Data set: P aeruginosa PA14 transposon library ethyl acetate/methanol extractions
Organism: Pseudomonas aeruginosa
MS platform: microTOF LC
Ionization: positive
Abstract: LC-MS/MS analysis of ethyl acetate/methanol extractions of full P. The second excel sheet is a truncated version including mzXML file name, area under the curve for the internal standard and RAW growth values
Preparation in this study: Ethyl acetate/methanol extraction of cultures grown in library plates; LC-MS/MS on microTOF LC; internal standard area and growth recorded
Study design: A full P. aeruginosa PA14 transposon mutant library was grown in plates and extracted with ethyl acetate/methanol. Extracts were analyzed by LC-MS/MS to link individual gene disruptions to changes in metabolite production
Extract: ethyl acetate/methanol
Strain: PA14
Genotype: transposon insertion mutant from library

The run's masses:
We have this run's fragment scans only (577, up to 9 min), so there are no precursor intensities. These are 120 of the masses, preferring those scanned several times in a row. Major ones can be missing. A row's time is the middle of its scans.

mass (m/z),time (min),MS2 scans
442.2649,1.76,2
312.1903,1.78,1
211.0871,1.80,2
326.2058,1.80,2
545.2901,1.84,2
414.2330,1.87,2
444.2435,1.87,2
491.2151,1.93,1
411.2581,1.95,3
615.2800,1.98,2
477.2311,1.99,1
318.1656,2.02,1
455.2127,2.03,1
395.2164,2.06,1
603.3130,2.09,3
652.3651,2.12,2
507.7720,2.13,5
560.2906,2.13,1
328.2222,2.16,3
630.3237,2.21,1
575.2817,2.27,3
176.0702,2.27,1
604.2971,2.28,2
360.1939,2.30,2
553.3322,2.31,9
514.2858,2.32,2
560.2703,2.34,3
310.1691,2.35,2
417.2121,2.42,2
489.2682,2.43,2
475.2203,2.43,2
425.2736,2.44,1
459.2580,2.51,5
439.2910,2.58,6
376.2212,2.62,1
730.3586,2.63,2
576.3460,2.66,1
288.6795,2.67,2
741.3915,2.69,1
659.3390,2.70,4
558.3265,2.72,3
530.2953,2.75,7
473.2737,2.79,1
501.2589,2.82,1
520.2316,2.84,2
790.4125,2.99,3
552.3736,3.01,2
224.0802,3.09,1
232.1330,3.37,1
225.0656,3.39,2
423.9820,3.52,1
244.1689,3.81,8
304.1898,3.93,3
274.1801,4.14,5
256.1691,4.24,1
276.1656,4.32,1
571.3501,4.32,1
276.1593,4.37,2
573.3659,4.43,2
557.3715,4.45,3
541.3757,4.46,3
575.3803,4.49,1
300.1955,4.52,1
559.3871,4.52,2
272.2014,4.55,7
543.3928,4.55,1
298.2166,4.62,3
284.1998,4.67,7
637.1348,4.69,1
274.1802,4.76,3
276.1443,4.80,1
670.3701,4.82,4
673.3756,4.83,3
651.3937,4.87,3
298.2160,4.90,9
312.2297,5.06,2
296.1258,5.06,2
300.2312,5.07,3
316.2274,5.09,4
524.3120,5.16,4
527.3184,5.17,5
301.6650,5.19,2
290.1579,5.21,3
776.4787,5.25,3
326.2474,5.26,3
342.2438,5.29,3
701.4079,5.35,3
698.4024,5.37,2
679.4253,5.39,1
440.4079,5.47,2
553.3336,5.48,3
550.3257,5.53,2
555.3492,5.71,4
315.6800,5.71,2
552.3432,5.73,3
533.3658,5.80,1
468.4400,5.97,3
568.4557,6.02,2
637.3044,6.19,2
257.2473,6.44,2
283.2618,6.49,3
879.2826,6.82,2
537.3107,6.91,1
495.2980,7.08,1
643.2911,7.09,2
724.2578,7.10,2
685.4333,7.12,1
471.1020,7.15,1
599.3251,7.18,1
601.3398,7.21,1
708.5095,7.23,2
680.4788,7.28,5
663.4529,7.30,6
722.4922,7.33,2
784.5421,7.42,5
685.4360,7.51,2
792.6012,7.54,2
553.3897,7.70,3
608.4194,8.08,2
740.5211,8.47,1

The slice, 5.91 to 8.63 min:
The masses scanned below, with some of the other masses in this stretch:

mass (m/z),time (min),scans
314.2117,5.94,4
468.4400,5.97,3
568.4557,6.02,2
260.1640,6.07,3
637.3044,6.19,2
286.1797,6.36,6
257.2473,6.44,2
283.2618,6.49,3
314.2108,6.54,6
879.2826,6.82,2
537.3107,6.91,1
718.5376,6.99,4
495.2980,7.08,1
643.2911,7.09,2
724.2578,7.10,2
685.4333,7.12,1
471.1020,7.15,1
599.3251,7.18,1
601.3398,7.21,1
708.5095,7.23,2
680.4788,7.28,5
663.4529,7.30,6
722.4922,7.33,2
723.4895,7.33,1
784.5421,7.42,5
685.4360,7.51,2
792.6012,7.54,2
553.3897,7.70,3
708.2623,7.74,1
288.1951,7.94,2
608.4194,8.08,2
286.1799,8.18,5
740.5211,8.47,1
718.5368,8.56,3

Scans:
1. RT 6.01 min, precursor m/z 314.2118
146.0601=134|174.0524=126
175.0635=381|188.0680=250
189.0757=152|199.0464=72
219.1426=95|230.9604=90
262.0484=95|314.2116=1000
Ion C20H28NO2+, likely [M+H]+ of C20H27NO2; structure open.

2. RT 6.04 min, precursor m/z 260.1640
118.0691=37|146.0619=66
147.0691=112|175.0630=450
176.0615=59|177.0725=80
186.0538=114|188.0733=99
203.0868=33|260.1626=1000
Ion C16H22NO2+, likely [M+H]+ of C16H21NO2; structure open. (p = 0.75).
Peaks:
- 260.1626 precursor
- 146.0619 C9H8NO+
Structure candidates for C16H21NO2 [M+H]+, most likely first:
- 2-heptyl-3-hydroxy-4(1H)-Quinolone, CCCCCCCc1nc2ccccc2c(O)c1O (0.17)
- other (0.83)

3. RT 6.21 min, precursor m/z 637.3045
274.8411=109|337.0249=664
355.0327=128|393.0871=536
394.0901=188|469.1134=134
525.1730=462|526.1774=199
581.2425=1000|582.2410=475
Best ion formula, uncertain: C33H51O8P2+. (p = 0.58).
Peaks:
- 581.2425 C29H43O8P2+ (C4H8 lost)
- 469.1134 C21H27O8P2+
- 393.0871 C15H23O8P2+
Structure candidates for C33H50O8P2 [M+H]+, most likely first:
- CC(C)(C)c1ccc(OP2(=O)OCC3(CO2)COP(=O)(Oc2ccc(C(C)(C)C)cc2C(C)(C)C)OC3)c(C(C)(C)C)c1 (0.47)
- other (0.53)

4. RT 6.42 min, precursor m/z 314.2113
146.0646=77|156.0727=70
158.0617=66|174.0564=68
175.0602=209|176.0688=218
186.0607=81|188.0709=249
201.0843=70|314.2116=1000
Ion C20H28NO2+, likely [M+H]+ of C20H27NO2; structure open.

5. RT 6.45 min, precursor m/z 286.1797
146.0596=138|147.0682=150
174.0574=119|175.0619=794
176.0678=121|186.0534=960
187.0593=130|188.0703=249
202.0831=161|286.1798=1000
Likely calcium adduct ion: CaC15H29NNa+. (p = 0.79)

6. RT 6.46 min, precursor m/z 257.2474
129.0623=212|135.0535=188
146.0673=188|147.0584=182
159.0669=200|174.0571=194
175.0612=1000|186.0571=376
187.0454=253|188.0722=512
Best ion formula, uncertain: C16H33O2+. This scan alone may not settle the call. Some main peaks are unassigned, so the spectrum may be mixed.

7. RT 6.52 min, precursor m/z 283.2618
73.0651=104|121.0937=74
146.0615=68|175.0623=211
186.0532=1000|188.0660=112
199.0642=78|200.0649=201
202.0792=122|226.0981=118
Best ion formula, uncertain: C18H35O2+. This scan alone may not settle the call. Some main peaks are unassigned, so the spectrum may be mixed.

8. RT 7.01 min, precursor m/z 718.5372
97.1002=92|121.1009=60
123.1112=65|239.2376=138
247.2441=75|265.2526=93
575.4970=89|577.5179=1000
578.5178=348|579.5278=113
Ion C39H77NO8P+, likely [M+H]+ of C39H76NO8P; structure open. (p = 0.97). Class: Glycerophospholipids.
Peaks:
- 578.5178 C36H68NO4+
- 577.5179 C37H69O4+
- 265.2526 C18H33O+
- 247.2441 C18H31+
- 239.2376 C16H31O+
- 121.1009 C9H13+
- 97.1002 C7H13+

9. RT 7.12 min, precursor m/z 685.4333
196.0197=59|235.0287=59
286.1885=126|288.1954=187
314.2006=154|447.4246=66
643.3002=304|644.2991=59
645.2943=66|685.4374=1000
The ion is C42H63NaO4P+. This ion alone may not settle the call.

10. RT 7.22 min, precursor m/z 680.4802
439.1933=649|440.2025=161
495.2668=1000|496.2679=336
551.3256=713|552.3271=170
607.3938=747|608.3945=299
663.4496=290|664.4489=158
Likely Tris(2,4-di-tert-butylphenyl)phosphate, CC(C)(C)c1ccc(OP(=O)(Oc2ccc(C(C)(C)C)cc2C(C)(C)C)Oc2ccc(C(C)(C)C)cc2C(C)(C)C)c(C(C)(C)C)c1 (C42H63O4P, [M+NH4]+). (p = 0.76). Class: Organic phosphoric acids and derivatives.
Peaks:
- 664.4489 C41H63NO4P+ (CH4 lost)
- 663.4496 C42H64O4P+ (NH3 lost)
- 607.3938 C38H56O4P+ (C4H11N lost)
- 551.3256 C34H48O4P+
- 495.2668 C30H40O4P+
- 440.2025 C25H31NO4P+
Structure candidates for C42H63O4P [M+NH4]+, most likely first:
- Tris(2,4-di-tert-butylphenyl)phosphate, CC(C)(C)c1ccc(OP(=O)(Oc2ccc(C(C)(C)C)cc2C(C)(C)C)Oc2ccc(C(C)(C)C)cc2C(C)(C)C)c(C(C)(C)C)c1 (0.76)
- other (0.24)

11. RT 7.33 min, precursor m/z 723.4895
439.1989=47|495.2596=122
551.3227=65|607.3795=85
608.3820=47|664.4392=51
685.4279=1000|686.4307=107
Best ion formula, uncertain: C39H73NaO8P+. This ion alone may not settle the call. Some main peaks are unassigned, so the spectrum may be mixed.

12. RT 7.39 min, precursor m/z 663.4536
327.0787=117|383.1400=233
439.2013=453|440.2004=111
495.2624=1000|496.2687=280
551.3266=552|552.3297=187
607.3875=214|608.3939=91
Elutes with scan 10, and the two masses fit one molecule, C42H63O4P, as [M+NH4]+ there and [M+H]+ here. Likely Tris(2,4-di-tert-butylphenyl)phosphate, CC(C)(C)c1ccc(OP(=O)(Oc2ccc(C(C)(C)C)cc2C(C)(C)C)Oc2ccc(C(C)(C)C)cc2C(C)(C)C)c(C(C)(C)C)c1 (C42H63O4P, [M+H]+). (p = 0.84). Class: Organic phosphoric acids and derivatives.
Peaks:
- 607.3875 C38H56O4P+ (C4H8 lost)
- 551.3266 C34H48O4P+
- 495.2624 C30H40O4P+
- 439.2013 C26H32O4P+
- 383.1400 C22H24O4P+
Structure candidates for C42H63O4P [M+H]+, most likely first:
- Tris(2,4-di-tert-butylphenyl)phosphate, CC(C)(C)c1ccc(OP(=O)(Oc2ccc(C(C)(C)C)cc2C(C)(C)C)Oc2ccc(C(C)(C)C)cc2C(C)(C)C)c(C(C)(C)C)c1 (0.84)
- other (0.16)

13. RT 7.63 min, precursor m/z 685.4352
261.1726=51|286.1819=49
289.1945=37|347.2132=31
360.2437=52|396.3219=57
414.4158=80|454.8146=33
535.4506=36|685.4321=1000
Tentatively Tris(2,4-di-tert-butylphenyl)phosphate, CC(C)(C)c1ccc(OP(=O)(Oc2ccc(C(C)(C)C)cc2C(C)(C)C)Oc2ccc(C(C)(C)C)cc2C(C)(C)C)c(C(C)(C)C)c1 (C42H63O4P, [M+Na]+). This ion alone may not settle the call. (p = 0.54)

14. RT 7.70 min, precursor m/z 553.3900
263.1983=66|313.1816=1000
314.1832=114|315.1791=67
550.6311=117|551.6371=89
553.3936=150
Best ion formula, uncertain: C30H58NaO5S+. (p = 0.71).
Structure candidates for C30H58O5S [M+Na]+, most likely first:
- Didodecyl 3,3'-sulphinylbispropionate, CCCCCCCCCCCCOC(=O)CC[S+]([O-])CCC(=O)OCCCCCCCCCCCC (0.37)
- other (0.63)

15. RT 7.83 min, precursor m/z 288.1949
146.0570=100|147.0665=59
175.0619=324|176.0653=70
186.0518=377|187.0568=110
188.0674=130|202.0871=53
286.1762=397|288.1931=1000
Best ion formula, uncertain: C18H26NO2+. This scan alone may not settle the call.

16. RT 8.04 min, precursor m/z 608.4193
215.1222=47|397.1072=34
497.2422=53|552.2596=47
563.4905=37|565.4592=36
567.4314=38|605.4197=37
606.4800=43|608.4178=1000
Best ion formula, uncertain: C36H60NNaO3P+. This ion alone may not settle the call.

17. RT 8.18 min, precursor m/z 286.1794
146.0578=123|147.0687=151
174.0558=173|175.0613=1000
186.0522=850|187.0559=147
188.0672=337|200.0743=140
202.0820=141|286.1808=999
Best ion formula, uncertain: C18H24NO2+. This scan alone may not settle the call.

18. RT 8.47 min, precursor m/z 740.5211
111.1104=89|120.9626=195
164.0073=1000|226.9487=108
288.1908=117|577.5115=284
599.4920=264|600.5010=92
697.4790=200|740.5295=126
Ion C39H76NNaO8P+, likely [M+Na]+ of C39H76NO8P; structure open. (p = 0.75). Class: Glycerophospholipids.
Peaks:
- 697.4790 C37H71NaO8P+ (C2H5N lost)
- 164.0073 C2H8NNaO4P+

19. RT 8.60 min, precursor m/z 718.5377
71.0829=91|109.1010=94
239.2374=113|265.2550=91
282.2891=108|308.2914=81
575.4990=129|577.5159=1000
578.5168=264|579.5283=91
Best ion formula, uncertain: C39H77NO8P+. This scan alone may not settle the call. (p = 0.82).
Peaks:
- 577.5159 C37H69O4+
- 308.2914 C20H38NO+
- 265.2550 C18H33O+
- 239.2374 C16H31O+
- 109.1010 C8H13+

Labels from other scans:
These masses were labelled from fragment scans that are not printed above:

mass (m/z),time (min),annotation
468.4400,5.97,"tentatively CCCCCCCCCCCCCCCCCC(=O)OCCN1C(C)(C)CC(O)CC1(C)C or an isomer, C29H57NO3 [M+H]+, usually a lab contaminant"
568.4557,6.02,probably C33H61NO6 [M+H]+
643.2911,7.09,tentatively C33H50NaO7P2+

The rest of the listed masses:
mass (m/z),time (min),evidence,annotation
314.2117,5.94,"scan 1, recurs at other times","probably C20H27NO2 [M+H]+ (perhaps background, or a peak's tail)"
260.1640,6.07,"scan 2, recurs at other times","probably C16H21NO2 [M+H]+ (perhaps background, or a peak's tail)"
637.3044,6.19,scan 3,tentatively C33H51O8P2+
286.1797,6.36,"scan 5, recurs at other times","probably a calcium adduct ion (perhaps background, or a peak's tail)"
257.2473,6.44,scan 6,tentatively C16H33O2+ (the spectrum may be mixed)
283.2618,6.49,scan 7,tentatively C18H35O2+ (the spectrum may be mixed)
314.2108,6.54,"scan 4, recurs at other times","probably C20H27NO2 [M+H]+ (perhaps background, or a peak's tail)"
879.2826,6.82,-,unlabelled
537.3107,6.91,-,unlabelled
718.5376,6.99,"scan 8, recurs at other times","probably C39H76NO8P [M+H]+ (perhaps background, or a peak's tail)"
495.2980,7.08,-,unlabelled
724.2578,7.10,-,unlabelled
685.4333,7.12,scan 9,probably C42H63NaO4P+
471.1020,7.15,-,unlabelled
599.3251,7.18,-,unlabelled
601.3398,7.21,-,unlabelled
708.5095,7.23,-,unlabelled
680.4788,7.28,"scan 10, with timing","probably [M+NH4]+ of the molecule that gives 663.4529 (likely Tris(2,4-di-tert-butylphenyl)phosphate), usually a lab contaminant"
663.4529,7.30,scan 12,"likely Tris(2,4-di-tert-butylphenyl)phosphate, C42H63O4P [M+H]+, usually a lab contaminant"
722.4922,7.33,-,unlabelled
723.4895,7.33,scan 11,tentatively C39H73NaO8P+ (the spectrum may be mixed)
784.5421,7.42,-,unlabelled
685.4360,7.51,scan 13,"tentatively Tris(2,4-di-tert-butylphenyl)phosphate, C42H63O4P [M+Na]+, usually a lab contaminant"
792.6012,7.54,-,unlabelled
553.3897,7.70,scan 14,tentatively C30H58NaO5S+
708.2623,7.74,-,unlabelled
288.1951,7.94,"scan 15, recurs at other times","tentatively C18H26NO2+ (perhaps background, or a peak's tail)"
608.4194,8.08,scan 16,tentatively C36H60NNaO3P+
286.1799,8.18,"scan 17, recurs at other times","tentatively C18H24NO2+ (perhaps background, or a peak's tail)"
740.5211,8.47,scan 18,probably C39H76NO8P [M+Na]+
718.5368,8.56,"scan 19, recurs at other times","tentatively C39H77NO8P+ (perhaps background, or a peak's tail)"

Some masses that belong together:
- At 7.30 min, 2 masses probably come from one molecule, likely Tris(2,4-di-tert-butylphenyl)phosphate (C42H63O4P), usually a lab contaminant: 663.4529 [M+H]+ and 680.4788 [M+NH4]+.